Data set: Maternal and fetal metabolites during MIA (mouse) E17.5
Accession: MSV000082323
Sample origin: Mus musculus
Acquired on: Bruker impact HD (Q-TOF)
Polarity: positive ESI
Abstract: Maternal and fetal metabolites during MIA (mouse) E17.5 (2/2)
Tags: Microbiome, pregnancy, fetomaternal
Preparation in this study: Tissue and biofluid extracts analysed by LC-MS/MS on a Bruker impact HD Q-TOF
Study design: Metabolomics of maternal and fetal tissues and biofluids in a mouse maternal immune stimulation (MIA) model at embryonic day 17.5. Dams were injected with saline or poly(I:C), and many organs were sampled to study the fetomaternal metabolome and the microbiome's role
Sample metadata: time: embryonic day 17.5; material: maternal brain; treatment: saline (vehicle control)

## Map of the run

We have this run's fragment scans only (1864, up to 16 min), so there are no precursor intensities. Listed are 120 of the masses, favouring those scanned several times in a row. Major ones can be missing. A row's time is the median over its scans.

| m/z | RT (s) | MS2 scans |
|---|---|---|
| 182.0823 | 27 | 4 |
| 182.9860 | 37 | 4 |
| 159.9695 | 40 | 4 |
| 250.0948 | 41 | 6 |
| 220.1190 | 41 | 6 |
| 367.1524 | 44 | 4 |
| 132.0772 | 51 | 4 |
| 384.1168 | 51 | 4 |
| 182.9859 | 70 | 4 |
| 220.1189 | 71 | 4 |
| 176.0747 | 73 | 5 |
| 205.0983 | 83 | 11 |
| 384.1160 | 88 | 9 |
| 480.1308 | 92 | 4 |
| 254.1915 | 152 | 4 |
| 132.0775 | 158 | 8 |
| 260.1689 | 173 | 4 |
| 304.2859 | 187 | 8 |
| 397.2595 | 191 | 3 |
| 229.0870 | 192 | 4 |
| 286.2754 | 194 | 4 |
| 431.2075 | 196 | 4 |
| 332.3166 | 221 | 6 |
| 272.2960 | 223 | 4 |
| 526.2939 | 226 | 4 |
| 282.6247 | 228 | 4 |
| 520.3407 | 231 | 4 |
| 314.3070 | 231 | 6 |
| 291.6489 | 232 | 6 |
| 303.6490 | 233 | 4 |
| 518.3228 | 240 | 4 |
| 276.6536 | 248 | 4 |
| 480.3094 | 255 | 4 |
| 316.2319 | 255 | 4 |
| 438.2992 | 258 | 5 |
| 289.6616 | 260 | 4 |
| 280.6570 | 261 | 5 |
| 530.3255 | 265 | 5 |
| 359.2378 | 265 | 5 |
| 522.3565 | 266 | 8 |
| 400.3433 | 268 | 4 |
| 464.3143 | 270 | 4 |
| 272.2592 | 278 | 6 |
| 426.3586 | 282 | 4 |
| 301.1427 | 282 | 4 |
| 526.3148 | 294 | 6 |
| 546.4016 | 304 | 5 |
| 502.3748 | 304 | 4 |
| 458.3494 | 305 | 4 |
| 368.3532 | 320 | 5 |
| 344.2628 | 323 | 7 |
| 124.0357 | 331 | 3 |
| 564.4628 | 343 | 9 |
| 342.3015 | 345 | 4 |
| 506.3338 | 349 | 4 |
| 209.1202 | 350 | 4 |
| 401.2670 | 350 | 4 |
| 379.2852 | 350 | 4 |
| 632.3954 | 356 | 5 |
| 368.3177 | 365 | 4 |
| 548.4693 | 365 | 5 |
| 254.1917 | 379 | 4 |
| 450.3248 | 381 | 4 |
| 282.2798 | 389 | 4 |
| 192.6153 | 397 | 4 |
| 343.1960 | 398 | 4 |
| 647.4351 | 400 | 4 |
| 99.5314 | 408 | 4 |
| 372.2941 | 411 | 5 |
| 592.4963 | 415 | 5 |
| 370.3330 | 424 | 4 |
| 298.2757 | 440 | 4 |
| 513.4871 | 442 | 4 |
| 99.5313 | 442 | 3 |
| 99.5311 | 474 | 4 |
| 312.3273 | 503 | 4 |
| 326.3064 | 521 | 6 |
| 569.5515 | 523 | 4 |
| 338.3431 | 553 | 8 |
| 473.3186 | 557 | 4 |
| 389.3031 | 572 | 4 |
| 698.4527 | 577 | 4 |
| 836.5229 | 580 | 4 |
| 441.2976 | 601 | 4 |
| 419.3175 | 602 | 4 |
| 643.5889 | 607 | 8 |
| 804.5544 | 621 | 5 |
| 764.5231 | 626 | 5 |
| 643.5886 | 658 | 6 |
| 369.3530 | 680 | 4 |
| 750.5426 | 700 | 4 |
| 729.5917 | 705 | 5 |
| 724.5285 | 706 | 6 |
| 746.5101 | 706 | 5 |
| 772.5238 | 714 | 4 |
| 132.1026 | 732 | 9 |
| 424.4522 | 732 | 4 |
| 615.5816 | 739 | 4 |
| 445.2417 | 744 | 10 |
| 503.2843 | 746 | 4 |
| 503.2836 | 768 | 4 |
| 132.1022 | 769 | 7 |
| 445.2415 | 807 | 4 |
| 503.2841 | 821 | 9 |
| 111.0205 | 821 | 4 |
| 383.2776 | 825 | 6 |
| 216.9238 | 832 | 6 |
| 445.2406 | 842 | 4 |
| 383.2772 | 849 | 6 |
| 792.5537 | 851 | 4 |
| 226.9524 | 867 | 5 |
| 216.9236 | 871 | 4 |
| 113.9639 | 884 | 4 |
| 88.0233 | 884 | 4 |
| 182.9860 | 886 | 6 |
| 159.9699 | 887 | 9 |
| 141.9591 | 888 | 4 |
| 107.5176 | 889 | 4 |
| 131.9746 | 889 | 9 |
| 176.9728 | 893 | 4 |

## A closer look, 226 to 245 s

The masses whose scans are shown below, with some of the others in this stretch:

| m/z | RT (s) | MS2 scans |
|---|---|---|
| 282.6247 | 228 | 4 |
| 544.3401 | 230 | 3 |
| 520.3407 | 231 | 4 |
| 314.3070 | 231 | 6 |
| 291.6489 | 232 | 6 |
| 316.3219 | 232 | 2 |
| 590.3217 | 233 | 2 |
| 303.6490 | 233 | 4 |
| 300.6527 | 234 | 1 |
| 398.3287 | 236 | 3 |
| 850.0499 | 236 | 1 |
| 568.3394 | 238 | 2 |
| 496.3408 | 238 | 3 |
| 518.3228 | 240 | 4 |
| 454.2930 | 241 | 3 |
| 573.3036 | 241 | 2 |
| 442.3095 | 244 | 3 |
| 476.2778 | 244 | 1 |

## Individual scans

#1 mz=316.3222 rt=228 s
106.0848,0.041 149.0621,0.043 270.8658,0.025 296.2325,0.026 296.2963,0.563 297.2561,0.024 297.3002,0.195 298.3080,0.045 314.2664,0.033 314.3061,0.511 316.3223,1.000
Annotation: Best ion formula, uncertain: C19H42NO2+. A better scan would help confirm this.

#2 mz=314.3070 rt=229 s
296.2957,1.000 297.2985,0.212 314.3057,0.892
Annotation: Best ion formula, uncertain: C19H40NO2+. A better scan would help confirm this.
Fragment ions:
  314.3057: precursor
  296.2957: C19H38NO+ (H2O lost)
Possible structures for C19H39NO2 [M+H]+ (probability):
  2-(methylamino)octadec-4-ene-1,3-diol, CCCCCCCCCCCCCC=CC(O)C(CO)NC 0.12
  other 0.88

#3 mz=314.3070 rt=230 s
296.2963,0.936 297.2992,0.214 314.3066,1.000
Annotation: Best ion formula, uncertain: C19H40NO2+. A better scan would help confirm this.
Fragment ions:
  314.3066: precursor
  296.2963: C19H38NO+ (H2O lost)

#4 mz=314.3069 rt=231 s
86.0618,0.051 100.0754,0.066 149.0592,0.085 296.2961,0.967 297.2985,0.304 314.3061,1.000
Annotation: Best ion formula, uncertain: C19H40NO2+. A better scan would help confirm this.
Fragment ions:
  314.3061: precursor
  296.2961: C19H38NO+ (H2O lost)
  100.0754: C5H10NO+
Possible structures for C19H39NO2 [M+H]+ (probability):
  2-(methylamino)octadec-4-ene-1,3-diol, CCCCCCCCCCCCCC=CC(O)C(CO)NC 0.12
  other 0.88

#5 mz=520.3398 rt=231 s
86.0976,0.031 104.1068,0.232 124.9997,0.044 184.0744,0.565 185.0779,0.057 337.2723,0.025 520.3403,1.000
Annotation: Fragments are those of a lysophosphatidylcholine. Mass fits LPC 18:2, C26H50NO7P, as [M+H]+. The chain is known only by its carbons and double bonds.
Fragment ions:
  520.3403: precursor
  184.0744: C5H15NO4P+
  124.9997: C2H6O4P+
  104.1068: C5H14NO+

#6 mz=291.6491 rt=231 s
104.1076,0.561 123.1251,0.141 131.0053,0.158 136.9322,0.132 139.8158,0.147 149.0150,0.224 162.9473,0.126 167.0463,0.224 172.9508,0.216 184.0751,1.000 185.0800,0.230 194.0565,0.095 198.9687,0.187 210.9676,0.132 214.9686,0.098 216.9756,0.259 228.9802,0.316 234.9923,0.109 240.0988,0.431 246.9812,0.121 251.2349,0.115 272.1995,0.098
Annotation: No formula scored well. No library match.

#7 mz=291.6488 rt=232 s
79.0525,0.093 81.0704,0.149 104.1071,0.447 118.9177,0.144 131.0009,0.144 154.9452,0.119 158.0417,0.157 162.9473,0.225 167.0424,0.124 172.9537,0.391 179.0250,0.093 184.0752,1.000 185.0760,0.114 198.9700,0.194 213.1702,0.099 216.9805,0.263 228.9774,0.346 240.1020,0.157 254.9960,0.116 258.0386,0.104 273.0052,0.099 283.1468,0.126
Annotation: Fragments with one fitting formula: 81.0704 C6H9+. No formula scored well. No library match.

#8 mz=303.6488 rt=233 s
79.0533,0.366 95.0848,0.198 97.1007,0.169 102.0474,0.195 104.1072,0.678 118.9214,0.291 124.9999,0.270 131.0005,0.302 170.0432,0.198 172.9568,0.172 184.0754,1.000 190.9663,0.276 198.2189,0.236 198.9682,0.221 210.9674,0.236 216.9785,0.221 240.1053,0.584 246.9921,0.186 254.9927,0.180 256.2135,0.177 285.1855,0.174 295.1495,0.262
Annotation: Fragments with one fitting formula: 97.1007 C7H13+. No formula scored well. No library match.

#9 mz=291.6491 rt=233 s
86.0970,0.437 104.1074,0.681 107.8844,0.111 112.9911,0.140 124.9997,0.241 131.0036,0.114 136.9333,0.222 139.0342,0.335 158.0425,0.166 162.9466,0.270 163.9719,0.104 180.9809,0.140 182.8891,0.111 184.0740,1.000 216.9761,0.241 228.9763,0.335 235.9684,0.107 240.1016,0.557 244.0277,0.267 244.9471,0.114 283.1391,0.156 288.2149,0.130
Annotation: Fragments with one fitting formula: 86.0970 C5H12N+. No formula scored well. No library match.

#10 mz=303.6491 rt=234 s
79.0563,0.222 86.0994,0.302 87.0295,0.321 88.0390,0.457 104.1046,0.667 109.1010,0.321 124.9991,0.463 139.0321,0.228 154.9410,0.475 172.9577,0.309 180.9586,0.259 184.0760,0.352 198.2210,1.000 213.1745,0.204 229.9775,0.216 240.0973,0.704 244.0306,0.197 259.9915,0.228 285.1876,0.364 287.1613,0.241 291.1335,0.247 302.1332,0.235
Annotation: Fragments with one fitting formula: 88.0390 C3H6NO2+. No formula scored well. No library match.

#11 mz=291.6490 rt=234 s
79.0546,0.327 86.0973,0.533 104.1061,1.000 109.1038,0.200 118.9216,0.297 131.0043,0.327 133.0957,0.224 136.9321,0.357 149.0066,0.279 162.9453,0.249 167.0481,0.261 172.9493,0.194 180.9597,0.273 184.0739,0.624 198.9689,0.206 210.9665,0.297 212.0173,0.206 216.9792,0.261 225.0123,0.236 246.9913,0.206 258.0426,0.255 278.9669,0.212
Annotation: Fragments with one fitting formula: 86.0973 C5H12N+, 79.0546 C6H7+. No formula scored well. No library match.

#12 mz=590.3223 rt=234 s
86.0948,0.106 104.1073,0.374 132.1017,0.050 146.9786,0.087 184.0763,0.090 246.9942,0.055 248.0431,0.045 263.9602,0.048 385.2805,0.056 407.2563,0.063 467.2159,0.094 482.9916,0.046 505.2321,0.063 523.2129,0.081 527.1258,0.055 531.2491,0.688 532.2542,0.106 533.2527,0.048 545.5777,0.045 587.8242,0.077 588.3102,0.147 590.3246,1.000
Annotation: Likely the lipid LPC 22:6 (C30H50NO7P, [M+Na]+).
Fragment ions:
  590.3246: precursor
  531.2491: C27H41NaO7P+ (C3H9N lost)
  505.2321: C25H39NaO7P+ (C5H11N lost)
  467.2159: C22H37NaO7P+
  184.0763: C12H10NO+
  132.1017: C6H14NO2+
  104.1073: C5H14NO+

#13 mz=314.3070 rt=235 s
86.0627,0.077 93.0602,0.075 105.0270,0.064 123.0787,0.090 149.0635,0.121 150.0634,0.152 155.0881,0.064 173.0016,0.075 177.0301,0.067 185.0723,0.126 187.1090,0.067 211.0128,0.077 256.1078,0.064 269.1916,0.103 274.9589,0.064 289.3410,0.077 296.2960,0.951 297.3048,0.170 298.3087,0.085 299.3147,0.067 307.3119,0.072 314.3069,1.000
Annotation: C19H40NO2+; most likely C19H39NO2 as [M+H]+. No structure assigned.
Fragment ions:
  314.3069: precursor
  296.2960: C19H38NO+ (H2O lost)
Possible structures for C19H39NO2 [M+H]+ (probability):
  2-(methylamino)octadec-4-ene-1,3-diol, CCCCCCCCCCCCCC=CC(O)C(CO)NC 0.14
  other 0.86

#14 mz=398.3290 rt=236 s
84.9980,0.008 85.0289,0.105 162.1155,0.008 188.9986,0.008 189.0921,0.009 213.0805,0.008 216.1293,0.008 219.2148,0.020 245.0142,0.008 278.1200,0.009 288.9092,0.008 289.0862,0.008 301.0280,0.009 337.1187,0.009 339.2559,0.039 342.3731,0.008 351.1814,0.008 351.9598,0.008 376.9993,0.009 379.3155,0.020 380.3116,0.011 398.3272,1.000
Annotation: Best ion formula, uncertain: C23H44NO4+.
Fragment ions:
  398.3272: precursor
  189.0921: C12H13O2+
  85.0289: C4H5O2+

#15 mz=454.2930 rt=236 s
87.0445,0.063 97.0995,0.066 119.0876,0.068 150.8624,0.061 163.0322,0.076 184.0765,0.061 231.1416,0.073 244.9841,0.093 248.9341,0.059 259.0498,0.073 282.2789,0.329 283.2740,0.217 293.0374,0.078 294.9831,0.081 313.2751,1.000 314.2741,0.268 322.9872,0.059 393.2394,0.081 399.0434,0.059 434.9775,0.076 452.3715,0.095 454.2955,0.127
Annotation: Best ion formula, uncertain: C21H45NO7P+.
Fragment ions:
  454.2955: precursor
  393.2394: C19H38O6P+ (C2H7NO lost)
  313.2751: C19H37O3+
  282.2789: C18H36NO+
  184.0765: C12H10NO+
  87.0445: C4H7O2+

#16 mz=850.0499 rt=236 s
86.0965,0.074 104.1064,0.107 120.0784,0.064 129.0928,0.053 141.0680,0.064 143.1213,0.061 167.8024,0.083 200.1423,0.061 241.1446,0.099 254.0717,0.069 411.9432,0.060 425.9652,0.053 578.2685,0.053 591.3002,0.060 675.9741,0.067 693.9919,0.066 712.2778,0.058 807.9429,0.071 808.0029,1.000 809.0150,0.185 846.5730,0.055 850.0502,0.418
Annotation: Losses from the precursor: C3H6 to 808.0029. Fragments with one fitting formula: 104.1064 C5H14NO+, 86.0965 C5H12N+. No formula scored well. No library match.

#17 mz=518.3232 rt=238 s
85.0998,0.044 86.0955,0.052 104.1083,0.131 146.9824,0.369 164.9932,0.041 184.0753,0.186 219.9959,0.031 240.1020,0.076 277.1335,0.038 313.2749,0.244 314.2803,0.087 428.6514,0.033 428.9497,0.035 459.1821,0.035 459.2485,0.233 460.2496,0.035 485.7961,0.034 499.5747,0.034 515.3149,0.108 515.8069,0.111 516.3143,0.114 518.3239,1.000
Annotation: Tentatively the lipid LPC 16:0 (C24H50NO7P, [M+Na]+). A better scan would help confirm this.
Fragment ions:
  518.3239: precursor
  459.2485: C21H41NaO7P+ (C3H9N lost)
  313.2749: C19H37O3+
  184.0753: C12H10NO+
  164.9932: C2H7NaO5P+
  146.9824: C2H5NaO4P+

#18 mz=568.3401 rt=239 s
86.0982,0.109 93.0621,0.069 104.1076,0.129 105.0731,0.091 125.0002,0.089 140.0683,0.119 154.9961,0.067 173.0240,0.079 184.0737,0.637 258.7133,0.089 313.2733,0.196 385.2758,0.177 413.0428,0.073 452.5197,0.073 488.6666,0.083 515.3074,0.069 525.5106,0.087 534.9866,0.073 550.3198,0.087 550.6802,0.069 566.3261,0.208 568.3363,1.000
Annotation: Comes out with scan 12, and the two masses fit one molecule, C30H50NO7P, as [M+Na]+ there and [M+H]+ here. Fragments are those of a lysophosphatidylcholine. Mass fits LPC 22:6, C30H50NO7P, as [M+H]+. The chain is known only by its carbons and double bonds.
Fragment ions:
  568.3363: precursor
  385.2758: C25H37O3+
  313.2733: C19H37O3+
  184.0737: C5H15NO4P+
  125.0002: C2H6O4P+
  104.1076: C5H14NO+

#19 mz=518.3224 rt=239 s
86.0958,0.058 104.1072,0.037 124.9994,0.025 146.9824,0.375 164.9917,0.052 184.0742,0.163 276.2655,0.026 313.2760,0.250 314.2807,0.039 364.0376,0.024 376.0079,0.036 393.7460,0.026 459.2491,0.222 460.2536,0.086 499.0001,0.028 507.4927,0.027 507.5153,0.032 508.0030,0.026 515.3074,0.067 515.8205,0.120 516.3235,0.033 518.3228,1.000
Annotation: Likely the lipid LPC 16:0 (C24H50NO7P, [M+Na]+).
Fragment ions:
  518.3228: precursor
  459.2491: C21H41NaO7P+ (C3H9N lost)
  276.2655: C17H35NNa+
  164.9917: C2H7NaO5P+
  146.9824: C2H5NaO4P+
  104.1072: C5H14NO+
  86.0958: C5H12N+

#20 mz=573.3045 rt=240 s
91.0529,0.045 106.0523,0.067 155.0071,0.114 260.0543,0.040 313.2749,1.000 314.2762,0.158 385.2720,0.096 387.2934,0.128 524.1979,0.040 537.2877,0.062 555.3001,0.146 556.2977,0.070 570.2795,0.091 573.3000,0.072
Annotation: Tentatively the lipid LPI 16:0 (C25H49O12P, [M+H]+).
Fragment ions:
  573.3000: precursor
  385.2720: C18H42O6P+
  313.2749: C19H37O3+

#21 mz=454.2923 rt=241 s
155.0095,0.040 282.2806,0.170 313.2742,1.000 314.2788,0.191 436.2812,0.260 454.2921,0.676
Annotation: [M+H]+ of LPE 16:0, C21H44NO7P (rule-based lipid annotation). Branching and the place of the chain on the backbone are not determined.
Fragment ions:
  454.2921: precursor
  436.2812: C21H43NO6P+ (H2O lost)
  313.2742: C19H37O3+
  282.2806: C18H36NO+

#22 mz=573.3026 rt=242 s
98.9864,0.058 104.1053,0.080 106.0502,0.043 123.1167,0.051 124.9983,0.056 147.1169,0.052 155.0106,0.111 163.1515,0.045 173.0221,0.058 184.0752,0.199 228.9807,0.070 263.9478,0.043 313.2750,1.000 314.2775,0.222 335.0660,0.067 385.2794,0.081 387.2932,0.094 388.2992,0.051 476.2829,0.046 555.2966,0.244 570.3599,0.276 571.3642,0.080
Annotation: Tentatively the lipid LPI 16:0 (C25H49O12P, [M+H]+). A better scan would help confirm this.
Fragment ions:
  555.2966: C25H48O11P+ (H2O lost)
  313.2750: C19H37O3+
  173.0221: C3H10O6P+
  155.0106: C3H8O5P+
  147.1169: C11H15+
  123.1167: C9H15+

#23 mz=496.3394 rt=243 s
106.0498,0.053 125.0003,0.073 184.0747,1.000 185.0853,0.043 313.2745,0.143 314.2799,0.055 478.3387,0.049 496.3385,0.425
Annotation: Appears at about the same time as scan 19, and together they fit one molecule, C24H50NO7P, as [M+Na]+ there and [M+H]+ here. lysophosphatidylcholine; LPC 16:0; C24H50NO7P; [M+H]+. The spectrum gives chain length, not branching or attachment site.
Fragment ions:
  496.3385: precursor
  313.2745: C19H37O3+
  125.0003: C2H6O4P+
  106.0498: C3H8NO3+

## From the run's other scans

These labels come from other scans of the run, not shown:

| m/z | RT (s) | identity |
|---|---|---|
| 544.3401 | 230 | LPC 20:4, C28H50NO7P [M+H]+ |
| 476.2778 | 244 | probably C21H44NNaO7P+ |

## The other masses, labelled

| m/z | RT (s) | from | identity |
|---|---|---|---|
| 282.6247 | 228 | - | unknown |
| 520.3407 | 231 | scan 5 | LPC 18:2, C26H50NO7P [M+H]+ |
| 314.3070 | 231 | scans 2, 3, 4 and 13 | probably C19H39NO2 [M+H]+ |
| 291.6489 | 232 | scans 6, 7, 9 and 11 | unknown |
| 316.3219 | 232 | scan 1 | tentatively C19H42NO2+ |
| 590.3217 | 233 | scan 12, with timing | probably [M+Na]+ of the molecule that gives 568.3394 (LPC 22:6) |
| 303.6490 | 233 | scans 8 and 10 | unknown |
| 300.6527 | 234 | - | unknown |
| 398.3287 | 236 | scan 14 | tentatively C23H44NO4+ |
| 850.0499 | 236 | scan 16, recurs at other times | unknown (perhaps background, or a peak's tail) |
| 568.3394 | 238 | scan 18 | LPC 22:6, C30H50NO7P [M+H]+ |
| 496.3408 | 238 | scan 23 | LPC 16:0, C24H50NO7P [M+H]+ |
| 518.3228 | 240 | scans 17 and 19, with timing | probably [M+Na]+ of the molecule that gives 496.3408 (LPC 16:0) |
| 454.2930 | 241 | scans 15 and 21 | LPE 16:0, C21H44NO7P [M+H]+ |
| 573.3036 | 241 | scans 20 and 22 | tentatively LPI 16:0, C25H49O12P [M+H]+ |
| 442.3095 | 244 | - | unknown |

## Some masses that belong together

- At 238 s, 2 masses probably come from one molecule, LPC 22:6 (C30H50NO7P): 568.3394 [M+H]+ and 590.3217 [M+Na]+.
- At 238 s, 2 masses probably come from one molecule, LPC 16:0 (C24H50NO7P): 496.3408 [M+H]+ and 518.3228 [M+Na]+.